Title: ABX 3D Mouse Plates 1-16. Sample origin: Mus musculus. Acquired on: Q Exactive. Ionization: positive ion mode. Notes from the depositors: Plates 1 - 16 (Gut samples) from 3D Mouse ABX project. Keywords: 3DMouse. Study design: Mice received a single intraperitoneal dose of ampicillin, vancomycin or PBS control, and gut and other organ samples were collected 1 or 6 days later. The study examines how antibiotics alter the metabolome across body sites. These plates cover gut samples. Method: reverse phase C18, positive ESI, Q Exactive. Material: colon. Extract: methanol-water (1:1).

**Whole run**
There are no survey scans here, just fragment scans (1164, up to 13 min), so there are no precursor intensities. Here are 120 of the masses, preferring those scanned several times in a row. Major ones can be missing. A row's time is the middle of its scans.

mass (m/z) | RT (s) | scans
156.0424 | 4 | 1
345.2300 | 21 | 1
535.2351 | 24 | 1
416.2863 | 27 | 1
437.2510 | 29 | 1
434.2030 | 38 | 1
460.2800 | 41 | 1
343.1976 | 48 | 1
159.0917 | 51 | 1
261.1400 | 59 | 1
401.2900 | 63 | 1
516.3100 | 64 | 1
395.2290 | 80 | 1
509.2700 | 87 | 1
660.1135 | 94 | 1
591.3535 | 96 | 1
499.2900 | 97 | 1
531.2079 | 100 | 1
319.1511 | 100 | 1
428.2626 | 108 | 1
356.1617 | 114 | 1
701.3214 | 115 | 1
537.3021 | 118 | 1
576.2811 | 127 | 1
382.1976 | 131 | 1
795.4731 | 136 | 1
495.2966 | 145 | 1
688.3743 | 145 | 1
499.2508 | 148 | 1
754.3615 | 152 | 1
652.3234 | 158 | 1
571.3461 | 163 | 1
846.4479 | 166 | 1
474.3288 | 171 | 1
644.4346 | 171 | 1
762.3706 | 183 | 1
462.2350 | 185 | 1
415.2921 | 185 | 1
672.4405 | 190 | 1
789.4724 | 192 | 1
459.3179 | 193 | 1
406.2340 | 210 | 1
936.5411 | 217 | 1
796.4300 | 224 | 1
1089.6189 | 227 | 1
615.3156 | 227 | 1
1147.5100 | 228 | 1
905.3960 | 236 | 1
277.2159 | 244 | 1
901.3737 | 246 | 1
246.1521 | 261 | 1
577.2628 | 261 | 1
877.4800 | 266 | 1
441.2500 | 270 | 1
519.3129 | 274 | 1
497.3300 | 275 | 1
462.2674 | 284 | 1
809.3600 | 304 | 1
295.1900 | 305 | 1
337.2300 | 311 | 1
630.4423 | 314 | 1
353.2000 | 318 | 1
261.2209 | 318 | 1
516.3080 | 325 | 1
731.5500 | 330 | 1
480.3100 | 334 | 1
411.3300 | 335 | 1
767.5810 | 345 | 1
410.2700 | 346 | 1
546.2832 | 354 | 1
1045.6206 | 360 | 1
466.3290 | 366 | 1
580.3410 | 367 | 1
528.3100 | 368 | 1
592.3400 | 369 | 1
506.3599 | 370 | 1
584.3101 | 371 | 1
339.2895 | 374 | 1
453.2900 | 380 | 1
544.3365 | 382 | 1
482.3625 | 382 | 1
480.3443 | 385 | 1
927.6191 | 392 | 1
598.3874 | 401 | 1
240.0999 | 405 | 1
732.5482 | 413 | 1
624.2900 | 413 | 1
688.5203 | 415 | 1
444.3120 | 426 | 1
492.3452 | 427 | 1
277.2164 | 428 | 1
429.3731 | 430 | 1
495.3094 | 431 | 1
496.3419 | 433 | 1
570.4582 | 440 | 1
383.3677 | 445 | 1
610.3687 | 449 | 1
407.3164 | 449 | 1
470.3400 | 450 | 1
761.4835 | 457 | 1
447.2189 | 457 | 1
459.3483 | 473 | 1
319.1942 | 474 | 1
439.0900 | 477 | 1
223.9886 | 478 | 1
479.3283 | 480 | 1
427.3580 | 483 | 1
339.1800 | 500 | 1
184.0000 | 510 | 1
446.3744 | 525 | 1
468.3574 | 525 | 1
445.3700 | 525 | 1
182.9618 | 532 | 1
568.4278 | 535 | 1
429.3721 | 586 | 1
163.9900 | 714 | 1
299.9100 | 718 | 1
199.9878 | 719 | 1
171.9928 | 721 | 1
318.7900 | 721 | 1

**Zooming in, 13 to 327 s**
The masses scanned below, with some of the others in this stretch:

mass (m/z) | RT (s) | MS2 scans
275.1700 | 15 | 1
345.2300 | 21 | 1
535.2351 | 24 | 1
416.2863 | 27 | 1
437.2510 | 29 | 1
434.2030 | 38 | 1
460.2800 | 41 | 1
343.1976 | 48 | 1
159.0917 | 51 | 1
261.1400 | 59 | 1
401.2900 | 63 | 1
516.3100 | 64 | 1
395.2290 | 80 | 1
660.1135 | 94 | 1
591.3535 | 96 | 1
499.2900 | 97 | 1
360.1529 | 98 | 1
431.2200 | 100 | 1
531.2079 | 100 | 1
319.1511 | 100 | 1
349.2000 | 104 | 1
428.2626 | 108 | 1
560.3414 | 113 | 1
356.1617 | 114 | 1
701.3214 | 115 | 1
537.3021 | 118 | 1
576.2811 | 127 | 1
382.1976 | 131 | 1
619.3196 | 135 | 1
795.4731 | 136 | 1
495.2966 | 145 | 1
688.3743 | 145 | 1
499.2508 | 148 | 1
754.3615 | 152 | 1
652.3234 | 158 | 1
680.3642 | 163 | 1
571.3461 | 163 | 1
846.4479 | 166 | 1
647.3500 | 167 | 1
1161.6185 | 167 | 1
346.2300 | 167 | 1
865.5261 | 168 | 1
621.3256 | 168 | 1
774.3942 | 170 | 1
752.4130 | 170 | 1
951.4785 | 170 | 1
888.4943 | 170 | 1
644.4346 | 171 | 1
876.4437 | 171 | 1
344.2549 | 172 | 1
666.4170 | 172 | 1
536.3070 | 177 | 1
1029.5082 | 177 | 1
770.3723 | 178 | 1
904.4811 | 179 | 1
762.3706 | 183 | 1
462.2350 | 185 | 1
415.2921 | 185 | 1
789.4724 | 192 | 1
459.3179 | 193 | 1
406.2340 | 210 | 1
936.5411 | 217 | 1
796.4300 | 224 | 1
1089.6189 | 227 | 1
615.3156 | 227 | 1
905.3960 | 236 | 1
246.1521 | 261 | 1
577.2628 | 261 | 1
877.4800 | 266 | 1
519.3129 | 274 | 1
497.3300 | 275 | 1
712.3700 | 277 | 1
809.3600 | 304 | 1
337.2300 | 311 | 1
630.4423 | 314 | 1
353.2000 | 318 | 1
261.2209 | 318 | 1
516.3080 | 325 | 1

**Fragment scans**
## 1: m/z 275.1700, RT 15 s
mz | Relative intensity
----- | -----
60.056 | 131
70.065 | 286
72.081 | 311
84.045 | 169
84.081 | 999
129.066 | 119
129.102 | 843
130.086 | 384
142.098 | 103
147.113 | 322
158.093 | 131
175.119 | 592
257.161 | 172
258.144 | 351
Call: Level 3: related to the [M+H]+ ion of glutaminylleucyllysine, CC(C)CC(NC(=O)C(N)CCC(N)=O)C(=O)NC(CCCCN)C(=O)O, with -C6H11NO (-113.0841 Da). (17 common, 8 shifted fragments) Formula C11H22N4O4, [M+H]+. The scaffold is a hypothesis.
Peaks:
70.065 = C4H8N+
72.081 = C4H10N+
84.045 = C4H6NO+
84.081 = C5H10N+
129.066 = C5H9N2O2+
129.102 = C6H13N2O+
130.086 = C6H12NO2+
147.113 = C6H15N2O2+
158.093 = C6H12N3O2+
175.119 = C6H15N4O2+
257.161 = C11H21N4O3+ (H2O lost)
258.144 = C11H20N3O4+ (NH3 lost)

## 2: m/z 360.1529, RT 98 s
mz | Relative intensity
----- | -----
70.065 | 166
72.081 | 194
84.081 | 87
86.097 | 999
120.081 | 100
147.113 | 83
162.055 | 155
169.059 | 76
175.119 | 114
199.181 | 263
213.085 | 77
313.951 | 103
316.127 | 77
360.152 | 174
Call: By mass alone: 147.113 C6H15N2O2+, 120.081 C8H10N+, 86.097 C5H12N+, 84.081 C5H10N+, 72.081 C4H10N+, 70.065 C4H8N+. Possible markers: 86.097 (leucine or isoleucine immonium), 70.065 (proline immonium).

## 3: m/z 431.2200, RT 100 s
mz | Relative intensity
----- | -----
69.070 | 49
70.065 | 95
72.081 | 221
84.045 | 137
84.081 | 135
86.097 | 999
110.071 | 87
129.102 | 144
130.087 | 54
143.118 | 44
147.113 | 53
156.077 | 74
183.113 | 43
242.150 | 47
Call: By mass alone: 156.077 C6H10N3O2+, 147.113 C6H15N2O2+, 130.087 C6H12NO2+, 129.102 C6H13N2O+, 110.071 C5H8N3+, 86.097 C5H12N+, 84.081 C5H10N+, 84.045 C4H6NO+, 72.081 C4H10N+, 70.065 C4H8N+. Possible markers: 86.097 (leucine or isoleucine immonium). Formula candidates: C19H32N6NaO2S+, score 0.20.

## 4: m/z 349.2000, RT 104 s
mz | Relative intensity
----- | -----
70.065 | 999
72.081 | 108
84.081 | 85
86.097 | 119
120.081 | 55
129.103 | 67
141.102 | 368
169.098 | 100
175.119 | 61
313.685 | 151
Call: By mass alone: 141.102 C7H13N2O+, 129.103 C6H13N2O+, 120.081 C8H10N+, 86.097 C5H12N+, 84.081 C5H10N+, 72.081 C4H10N+, 70.065 C4H8N+. Possible markers: 70.065 (proline immonium).

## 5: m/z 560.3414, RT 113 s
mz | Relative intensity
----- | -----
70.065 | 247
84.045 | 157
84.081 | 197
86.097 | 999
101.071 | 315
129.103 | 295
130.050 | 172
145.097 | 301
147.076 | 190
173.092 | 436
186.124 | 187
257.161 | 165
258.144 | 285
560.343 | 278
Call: Composition C24H46N7O8+; not identified further. (p = 0.91).
Peaks:
70.065 = C4H8N+
84.045 = C4H6NO+
84.081 = C5H10N+
86.097 = C5H12N+
101.071 = C4H9N2O+
129.103 = C6H13N2O+
130.050 = C5H8NO3+
145.097 = C6H13N2O2+
147.076 = C5H11N2O3+
173.092 = C7H13N2O3+
186.124 = C8H16N3O2+
257.161 = C11H21N4O3+
258.144 = C9H18N6O3+•
560.343 = C24H46N7O8+ (precursor)

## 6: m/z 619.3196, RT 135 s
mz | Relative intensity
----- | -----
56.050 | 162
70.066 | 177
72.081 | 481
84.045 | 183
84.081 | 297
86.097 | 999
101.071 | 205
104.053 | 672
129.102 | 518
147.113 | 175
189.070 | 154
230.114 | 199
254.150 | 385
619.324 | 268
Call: C25H47N8O8S+; most likely C25H46N8O8S as [M+H]+. No structure assigned. (p = 0.91). Class: Polypeptides.
Peaks:
56.050 = C3H6N+
70.066 = C4H8N+
72.081 = C4H10N+
84.045 = C4H6NO+
84.081 = C5H10N+
86.097 = C5H12N+
101.071 = C4H9N2O+
104.053 = C4H10NS+
129.102 = C6H13N2O+
147.113 = C6H15N2O2+
230.114 = C9H16N3O4+
254.150 = C12H20N3O3+
619.324 = C25H47N8O8S+ (precursor)

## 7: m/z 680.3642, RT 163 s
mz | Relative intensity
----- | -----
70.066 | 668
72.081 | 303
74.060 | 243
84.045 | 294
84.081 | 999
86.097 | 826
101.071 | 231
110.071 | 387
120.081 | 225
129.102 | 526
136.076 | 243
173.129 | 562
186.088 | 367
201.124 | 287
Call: Best ion formula, uncertain: C31H50N7O10+. (p = 0.69).
Peaks:
70.066 = C4H8N+
72.081 = C4H10N+
74.060 = C3H8NO+
84.045 = C4H6NO+
84.081 = C5H10N+
86.097 = C5H12N+
101.071 = C4H9N2O+
110.071 = C5H8N3+
120.081 = C8H10N+
129.102 = C6H13N2O+
136.076 = C8H10NO+
173.129 = C8H17N2O2+
186.088 = C7H12N3O3+
201.124 = C9H17N2O3+

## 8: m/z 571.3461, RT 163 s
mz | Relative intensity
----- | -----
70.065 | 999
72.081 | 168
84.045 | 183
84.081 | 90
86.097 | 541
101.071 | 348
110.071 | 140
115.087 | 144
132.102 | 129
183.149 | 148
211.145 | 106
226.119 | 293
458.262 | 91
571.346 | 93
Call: Best ion formula, uncertain: C26H47N6O8+. (p = 0.69).
Peaks:
70.065 = C4H8N+
72.081 = C4H10N+
84.045 = C4H6NO+
84.081 = C5H10N+
86.097 = C5H12N+
101.071 = C4H9N2O+
110.071 = C5H8N3+
115.087 = C5H11N2O+
132.102 = C6H14NO2+
183.149 = C10H19N2O+
211.145 = C11H19N2O2+
226.119 = C10H16N3O3+
458.262 = C20H36N5O7+
571.346 = C26H47N6O8+ (precursor)

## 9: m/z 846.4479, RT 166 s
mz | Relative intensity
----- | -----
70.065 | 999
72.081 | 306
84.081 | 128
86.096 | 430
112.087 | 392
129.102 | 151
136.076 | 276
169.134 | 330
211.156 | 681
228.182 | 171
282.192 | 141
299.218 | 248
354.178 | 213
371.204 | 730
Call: Best ion formula, uncertain: C36H62N9O14+. The selected precursor is its M+2 isotope peak. (p = 0.63)

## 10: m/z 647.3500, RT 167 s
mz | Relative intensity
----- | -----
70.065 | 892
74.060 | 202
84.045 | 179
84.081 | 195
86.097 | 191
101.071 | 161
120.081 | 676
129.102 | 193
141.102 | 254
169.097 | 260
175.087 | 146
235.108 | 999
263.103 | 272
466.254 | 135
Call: By mass alone: 169.097 C8H13N2O2+, 141.102 C7H13N2O+, 129.102 C6H13N2O+, 120.081 C8H10N+, 101.071 C4H9N2O+, 86.097 C5H12N+, 84.081 C5H10N+, 84.045 C4H6NO+, 74.060 C3H8NO+, 70.065 C4H8N+. Possible markers: 120.081 (phenylalanine immonium), 86.097 (leucine or isoleucine immonium), 84.081 (lysine or pipecolate immonium).

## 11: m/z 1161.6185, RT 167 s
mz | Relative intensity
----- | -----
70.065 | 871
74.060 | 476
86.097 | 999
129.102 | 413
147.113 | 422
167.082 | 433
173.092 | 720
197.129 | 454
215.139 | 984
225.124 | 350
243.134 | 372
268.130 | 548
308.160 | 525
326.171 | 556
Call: Best ion formula, uncertain: C50H89N12O17S+. (p = 0.53).
Peaks:
70.065 = C4H8N+
74.060 = C3H8NO+
86.097 = C5H12N+
129.102 = C6H13N2O+
147.113 = C6H15N2O2+
173.092 = C7H13N2O3+
215.139 = C10H19N2O3+

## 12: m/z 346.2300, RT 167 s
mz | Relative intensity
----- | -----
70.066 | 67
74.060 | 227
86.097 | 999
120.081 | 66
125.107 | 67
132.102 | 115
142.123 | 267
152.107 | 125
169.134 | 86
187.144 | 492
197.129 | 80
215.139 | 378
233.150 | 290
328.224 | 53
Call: By mass alone: 142.123 C8H16NO+, 132.102 C6H14NO2+, 125.107 C7H13N2+, 120.081 C8H10N+, 86.097 C5H12N+, 74.060 C3H8NO+, 70.066 C4H8N+. Possible markers: 86.097 (leucine or isoleucine immonium).

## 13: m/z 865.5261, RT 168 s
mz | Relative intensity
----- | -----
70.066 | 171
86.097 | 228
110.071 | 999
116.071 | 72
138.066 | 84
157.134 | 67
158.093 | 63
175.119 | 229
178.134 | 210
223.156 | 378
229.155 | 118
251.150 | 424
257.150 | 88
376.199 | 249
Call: By mass alone: 157.134 C8H17N2O+, 138.066 C6H8N3O+, 116.071 C5H10NO2+, 110.071 C5H8N3+, 86.097 C5H12N+, 70.066 C4H8N+. Possible markers: 110.071 (histidine immonium), 86.097 (leucine or isoleucine immonium), 70.066 (proline immonium).

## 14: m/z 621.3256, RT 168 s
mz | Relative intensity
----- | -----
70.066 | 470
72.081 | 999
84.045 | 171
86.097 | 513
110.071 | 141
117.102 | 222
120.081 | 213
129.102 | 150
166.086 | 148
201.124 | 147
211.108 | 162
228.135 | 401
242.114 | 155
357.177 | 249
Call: C26H49N6O9S+; most likely C26H48N6O9S as [M+H]+. No structure assigned. (p = 0.84). Class: Carboxylic acids and derivatives. A better scan would help confirm this.
Peaks:
70.066 = C4H8N+
72.081 = C4H10N+
84.045 = C4H6NO+
86.097 = C5H12N+
110.071 = C5H8N3+
117.102 = C5H13N2O+
120.081 = C8H10N+
129.102 = C6H13N2O+
166.086 = C9H12NO2+
201.124 = C9H17N2O3+
211.108 = C10H15N2O3+
228.135 = C10H18N3O3+
242.114 = C10H16N3O4+
357.177 = C15H25N4O6+

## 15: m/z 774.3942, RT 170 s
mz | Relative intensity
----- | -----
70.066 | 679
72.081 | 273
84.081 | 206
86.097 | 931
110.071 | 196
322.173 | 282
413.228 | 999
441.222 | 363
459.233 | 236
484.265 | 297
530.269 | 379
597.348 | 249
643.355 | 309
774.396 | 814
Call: By mass alone: 110.071 C5H8N3+, 86.097 C5H12N+, 84.081 C5H10N+, 72.081 C4H10N+, 70.066 C4H8N+. Possible markers: 110.071 (histidine immonium), 86.097 (leucine or isoleucine immonium), 84.081 (lysine or pipecolate immonium).

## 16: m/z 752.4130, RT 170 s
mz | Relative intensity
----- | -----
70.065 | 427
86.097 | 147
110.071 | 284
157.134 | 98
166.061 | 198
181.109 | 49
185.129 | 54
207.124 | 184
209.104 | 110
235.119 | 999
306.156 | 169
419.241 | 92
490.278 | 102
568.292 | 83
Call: By mass alone: 157.134 C8H17N2O+, 110.071 C5H8N3+, 86.097 C5H12N+, 70.065 C4H8N+. Possible markers: 110.071 (histidine immonium), 70.065 (proline immonium).

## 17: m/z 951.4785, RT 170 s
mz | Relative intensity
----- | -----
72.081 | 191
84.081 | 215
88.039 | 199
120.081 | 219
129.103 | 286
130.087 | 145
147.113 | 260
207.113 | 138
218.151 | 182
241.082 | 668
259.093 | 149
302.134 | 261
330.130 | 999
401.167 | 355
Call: By mass alone: 147.113 C6H15N2O2+, 130.087 C6H12NO2+, 129.103 C6H13N2O+, 120.081 C8H10N+, 88.039 C3H6NO2+, 84.081 C5H10N+, 72.081 C4H10N+. Possible markers: 120.081 (phenylalanine immonium), 84.081 (lysine or pipecolate immonium).

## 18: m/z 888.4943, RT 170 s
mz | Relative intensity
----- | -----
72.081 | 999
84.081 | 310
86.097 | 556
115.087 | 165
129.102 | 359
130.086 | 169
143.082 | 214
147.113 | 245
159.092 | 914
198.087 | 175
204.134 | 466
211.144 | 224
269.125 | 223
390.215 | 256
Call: Best ion formula, uncertain: C41H66N11O11+. (p = 0.65).
Peaks:
72.081 = C4H10N+
84.081 = C5H10N+
86.097 = C5H12N+
115.087 = C5H11N2O+
129.102 = C6H13N2O+
130.086 = C6H12NO2+
143.082 = C6H11N2O2+
147.113 = C6H15N2O2+
159.092 = C10H11N2+
198.087 = C8H12N3O3+
204.134 = C8H18N3O3+
211.144 = C11H19N2O2+
269.125 = C11H17N4O4+

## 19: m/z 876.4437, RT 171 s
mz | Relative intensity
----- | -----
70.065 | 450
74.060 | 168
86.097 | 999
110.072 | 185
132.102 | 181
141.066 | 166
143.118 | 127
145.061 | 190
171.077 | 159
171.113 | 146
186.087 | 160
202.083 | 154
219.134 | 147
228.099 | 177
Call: By mass alone: 171.113 C8H15N2O2+, 145.061 C5H9N2O3+, 143.118 C7H15N2O+, 141.066 C6H9N2O2+, 132.102 C6H14NO2+, 110.072 C5H8N3+, 86.097 C5H12N+, 74.060 C3H8NO+, 70.065 C4H8N+. Possible markers: 110.072 (histidine immonium), 86.097 (leucine or isoleucine immonium), 70.065 (proline immonium).

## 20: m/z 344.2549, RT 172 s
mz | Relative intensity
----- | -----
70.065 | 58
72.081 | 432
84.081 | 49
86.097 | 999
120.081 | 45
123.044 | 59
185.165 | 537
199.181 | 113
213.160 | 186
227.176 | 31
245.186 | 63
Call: C17H34N3O4+; most likely C17H33N3O4 as [M+H]+. No structure assigned. (p = 0.98). Class: Polypeptides.
Peaks:
70.065 = C4H8N+
72.081 = C4H10N+
84.081 = C5H10N+
86.097 = C5H12N+
120.081 = C8H10N+
123.044 = C7H7O2+
185.165 = C10H21N2O+
199.181 = C11H23N2O+
213.160 = C11H21N2O2+
245.186 = C12H25N2O3+ (C5H9NO lost)
Candidates for C17H33N3O4 [M+H]+, with the chance of each:
0.06 Val-Ile-Ile, CCC(C)C(NC(=O)C(NC(=O)C(N)C(C)C)C(C)CC)C(=O)O
0.04 Val-Ile-Leu, CCC(C)C(NC(=O)C(N)C(C)C)C(=O)NC(CC(C)C)C(=O)O
0.03 Val-Leu-Ile, CCC(C)C(NC(=O)C(CC(C)C)NC(=O)C(N)C(C)C)C(=O)O
0.87 something else

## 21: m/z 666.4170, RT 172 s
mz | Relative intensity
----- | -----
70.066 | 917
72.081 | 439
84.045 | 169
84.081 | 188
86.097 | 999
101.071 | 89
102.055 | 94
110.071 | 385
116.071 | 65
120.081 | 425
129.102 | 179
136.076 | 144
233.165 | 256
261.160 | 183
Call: C30H57N7NaO8+; most likely C30H57N7O8 as [M+Na]+. No structure assigned. (p = 0.90). Class: Carboxylic acids and derivatives. This ion alone may not settle the call.
Peaks:
70.066 = C4H8N+
72.081 = C4H10N+
84.045 = C4H6NO+
84.081 = C5H10N+
86.097 = C5H12N+
101.071 = C4H9N2O+
102.055 = C4H8NO2+
110.071 = C5H8N3+
116.071 = C5H10NO2+
120.081 = C8H10N+
129.102 = C6H13N2O+
136.076 = C8H10NO+
233.165 = C14H21N2O+
261.160 = C15H21N2O2+

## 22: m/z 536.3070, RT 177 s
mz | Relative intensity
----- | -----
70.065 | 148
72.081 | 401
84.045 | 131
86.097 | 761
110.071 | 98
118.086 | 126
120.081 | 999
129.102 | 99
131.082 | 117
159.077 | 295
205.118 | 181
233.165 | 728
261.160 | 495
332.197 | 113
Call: C26H42N5O7+; most likely C26H41N5O7 as [M+H]+. No structure assigned. (p = 0.89). Class: Carboxylic acids and derivatives.
Peaks:
70.065 = C4H8N+
72.081 = C4H10N+
84.045 = C4H6NO+
86.097 = C5H12N+
110.071 = C5H8N3+
118.086 = C5H12NO2+
120.081 = C8H10N+
129.102 = C6H13N2O+
131.082 = C5H11N2O2+
159.077 = C6H11N2O3+
205.118 = C8H17N2O4+
233.165 = C14H21N2O+
261.160 = C15H21N2O2+
332.197 = C18H26N3O3+

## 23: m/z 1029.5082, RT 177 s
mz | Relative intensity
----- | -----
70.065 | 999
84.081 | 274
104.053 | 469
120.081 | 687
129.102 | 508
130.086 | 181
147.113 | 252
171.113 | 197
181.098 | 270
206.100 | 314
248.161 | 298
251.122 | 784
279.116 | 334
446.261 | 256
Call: Best ion formula, uncertain: C48H73N10O13S+. (p = 0.72).
Peaks:
70.065 = C4H8N+
84.081 = C5H10N+
104.053 = C4H10NS+
120.081 = C8H10N+
129.102 = C6H13N2O+
130.086 = C6H12NO2+
147.113 = C6H15N2O2+
171.113 = C8H15N2O2+
248.161 = C10H22N3O4+
Candidates for C48H72N10O13S [M+H]+, with the chance of each:
0.12 CSCCC(N)C(=O)NC(Cc1ccccc1)C(=O)NC(C)C(=O)NC(CO)C(=O)NC(Cc1ccccc1)C(=O)N1CCCC1C(=O)NC(C(=O)NC(C(=O)NC(CCCCN)C(=O)O)C(C)O)C(C)O (in silico)
0.88 something else

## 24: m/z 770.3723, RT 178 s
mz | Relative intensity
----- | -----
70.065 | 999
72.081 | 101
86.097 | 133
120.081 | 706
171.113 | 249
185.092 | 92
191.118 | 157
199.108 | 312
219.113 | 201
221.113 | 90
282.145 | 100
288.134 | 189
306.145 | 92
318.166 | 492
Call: Best ion formula, uncertain: C37H52N7O11+. (p = 0.89). Class: Carboxylic acids and derivatives.
Peaks:
70.065 = C4H8N+
72.081 = C4H10N+
86.097 = C5H12N+
120.081 = C8H10N+
171.113 = C8H15N2O2+
185.092 = C8H13N2O3+
191.118 = C11H15N2O+
199.108 = C9H15N2O3+
219.113 = C12H15N2O2+
221.113 = C8H17N2O5+
282.145 = C13H20N3O4+
288.134 = C15H18N3O3+
306.145 = C15H20N3O4+
318.166 = C13H24N3O6+

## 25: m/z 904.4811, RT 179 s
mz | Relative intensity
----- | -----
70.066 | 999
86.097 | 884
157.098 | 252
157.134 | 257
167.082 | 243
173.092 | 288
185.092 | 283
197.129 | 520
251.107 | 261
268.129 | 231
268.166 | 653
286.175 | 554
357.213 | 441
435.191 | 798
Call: C39H70N9O13S+; most likely C39H69N9O13S as [M+H]+. No structure assigned. (p = 0.82).
Peaks:
70.066 = C4H8N+
86.097 = C5H12N+
157.098 = C7H13N2O2+
157.134 = C8H17N2O+
173.092 = C7H13N2O3+

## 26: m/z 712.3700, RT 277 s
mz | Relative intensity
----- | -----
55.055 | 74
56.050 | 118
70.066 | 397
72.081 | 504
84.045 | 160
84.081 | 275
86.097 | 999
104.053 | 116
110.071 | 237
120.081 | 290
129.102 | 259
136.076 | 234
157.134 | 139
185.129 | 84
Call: By mass alone: 157.134 C8H17N2O+, 136.076 C8H10NO+, 129.102 C6H13N2O+, 120.081 C8H10N+, 110.071 C5H8N3+, 86.097 C5H12N+, 84.081 C5H10N+, 84.045 C4H6NO+, 72.081 C4H10N+, 70.066 C4H8N+, 56.050 C3H6N+, 55.055 C4H7+. Possible markers: 136.076 (tyrosine immonium), 120.081 (phenylalanine immonium), 110.071 (histidine immonium).

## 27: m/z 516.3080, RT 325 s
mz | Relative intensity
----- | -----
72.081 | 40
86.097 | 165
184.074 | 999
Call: Lipid LPC 18:4 (C26H46NO7P, [M+H]+); chains and positions are not fixed. (p = 0.91).
Peaks:
86.097 = C5H12N+
184.074 = C5H15NO4P+

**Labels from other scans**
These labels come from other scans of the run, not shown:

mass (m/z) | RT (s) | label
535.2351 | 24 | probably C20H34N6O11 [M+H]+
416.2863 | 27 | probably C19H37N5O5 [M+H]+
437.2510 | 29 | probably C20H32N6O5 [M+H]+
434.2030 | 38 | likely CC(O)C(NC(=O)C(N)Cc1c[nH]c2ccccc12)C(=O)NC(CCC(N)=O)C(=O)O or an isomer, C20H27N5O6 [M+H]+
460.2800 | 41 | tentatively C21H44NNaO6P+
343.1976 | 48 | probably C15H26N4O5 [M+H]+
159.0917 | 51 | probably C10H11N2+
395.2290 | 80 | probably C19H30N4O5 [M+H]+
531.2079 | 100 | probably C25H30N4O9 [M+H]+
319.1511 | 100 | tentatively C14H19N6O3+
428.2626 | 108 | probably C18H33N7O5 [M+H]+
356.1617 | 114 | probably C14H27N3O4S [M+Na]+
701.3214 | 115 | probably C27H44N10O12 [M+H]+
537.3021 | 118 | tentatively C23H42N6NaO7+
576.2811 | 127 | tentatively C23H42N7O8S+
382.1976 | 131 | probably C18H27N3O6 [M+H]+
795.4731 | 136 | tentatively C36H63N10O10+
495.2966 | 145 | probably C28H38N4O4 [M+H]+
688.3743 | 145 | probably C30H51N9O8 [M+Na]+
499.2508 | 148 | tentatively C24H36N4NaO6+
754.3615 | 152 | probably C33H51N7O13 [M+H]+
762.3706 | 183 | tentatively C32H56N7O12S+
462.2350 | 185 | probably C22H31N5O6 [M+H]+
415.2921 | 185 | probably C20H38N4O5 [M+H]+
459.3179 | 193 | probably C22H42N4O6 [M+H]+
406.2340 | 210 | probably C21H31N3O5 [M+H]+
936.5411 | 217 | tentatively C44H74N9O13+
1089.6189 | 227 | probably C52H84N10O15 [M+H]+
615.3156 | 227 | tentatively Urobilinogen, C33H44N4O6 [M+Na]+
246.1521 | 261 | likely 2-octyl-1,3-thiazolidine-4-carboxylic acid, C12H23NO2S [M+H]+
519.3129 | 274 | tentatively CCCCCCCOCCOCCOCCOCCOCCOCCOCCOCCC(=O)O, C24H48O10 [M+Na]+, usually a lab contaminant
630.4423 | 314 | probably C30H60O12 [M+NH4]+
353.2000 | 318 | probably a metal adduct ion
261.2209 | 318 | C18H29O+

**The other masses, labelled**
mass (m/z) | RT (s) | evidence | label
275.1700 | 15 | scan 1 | probably C11H22N4O4 [M+H]+
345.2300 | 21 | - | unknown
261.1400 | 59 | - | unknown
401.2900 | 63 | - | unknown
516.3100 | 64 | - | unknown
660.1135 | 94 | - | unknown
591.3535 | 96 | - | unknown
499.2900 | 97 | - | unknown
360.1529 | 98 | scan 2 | unknown
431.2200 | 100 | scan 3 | unknown
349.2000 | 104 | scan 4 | unknown
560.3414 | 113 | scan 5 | C24H46N7O8+
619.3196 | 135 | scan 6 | probably C25H46N8O8S [M+H]+
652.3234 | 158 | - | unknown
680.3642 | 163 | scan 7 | tentatively C31H50N7O10+
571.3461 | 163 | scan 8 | tentatively C26H47N6O8+
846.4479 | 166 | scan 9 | perhaps an isotope peak of C36H62N9O14+
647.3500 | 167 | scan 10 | unknown
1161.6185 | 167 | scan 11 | tentatively C50H89N12O17S+
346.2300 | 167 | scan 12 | unknown
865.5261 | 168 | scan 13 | unknown
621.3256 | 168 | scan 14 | probably C26H48N6O9S [M+H]+
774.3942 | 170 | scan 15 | unknown
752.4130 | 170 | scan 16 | unknown
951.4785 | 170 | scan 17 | unknown
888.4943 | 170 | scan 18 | tentatively C41H66N11O11+
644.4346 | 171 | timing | probably [M+H]+ of the molecule that gives 666.4170 (C30H57N7O8)
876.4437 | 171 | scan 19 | unknown
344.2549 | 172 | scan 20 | probably C17H33N3O4 [M+H]+
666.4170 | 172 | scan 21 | probably C30H57N7O8 [M+Na]+
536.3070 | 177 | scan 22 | probably C26H41N5O7 [M+H]+
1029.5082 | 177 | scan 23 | tentatively C48H73N10O13S+
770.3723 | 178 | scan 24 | tentatively C37H52N7O11+
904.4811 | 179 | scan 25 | probably C39H69N9O13S [M+H]+
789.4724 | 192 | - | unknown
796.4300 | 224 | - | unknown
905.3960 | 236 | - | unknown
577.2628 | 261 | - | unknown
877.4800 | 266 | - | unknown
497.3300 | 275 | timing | probably [M+H]+ of the molecule that gives 519.3129 (tentatively CCCCCCCOCCOCCOCCOCCOCCOCCOCCOCCC(=O)O), usually a lab contaminant
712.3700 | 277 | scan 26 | unknown
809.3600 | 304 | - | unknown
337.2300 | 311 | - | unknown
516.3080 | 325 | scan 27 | LPC 18:4, C26H46NO7P [M+H]+

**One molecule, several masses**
- At 172 s, 2 masses probably come from one molecule, C30H57N7O8: 666.4170 [M+Na]+ and 644.4346 [M+H]+.
- At 274 s, 2 masses probably come from one molecule, tentatively CCCCCCCOCCOCCOCCOCCOCCOCCOCCOCCC(=O)O (C24H48O10), usually a lab contaminant: 519.3129 [M+Na]+ and 497.3300 [M+H]+.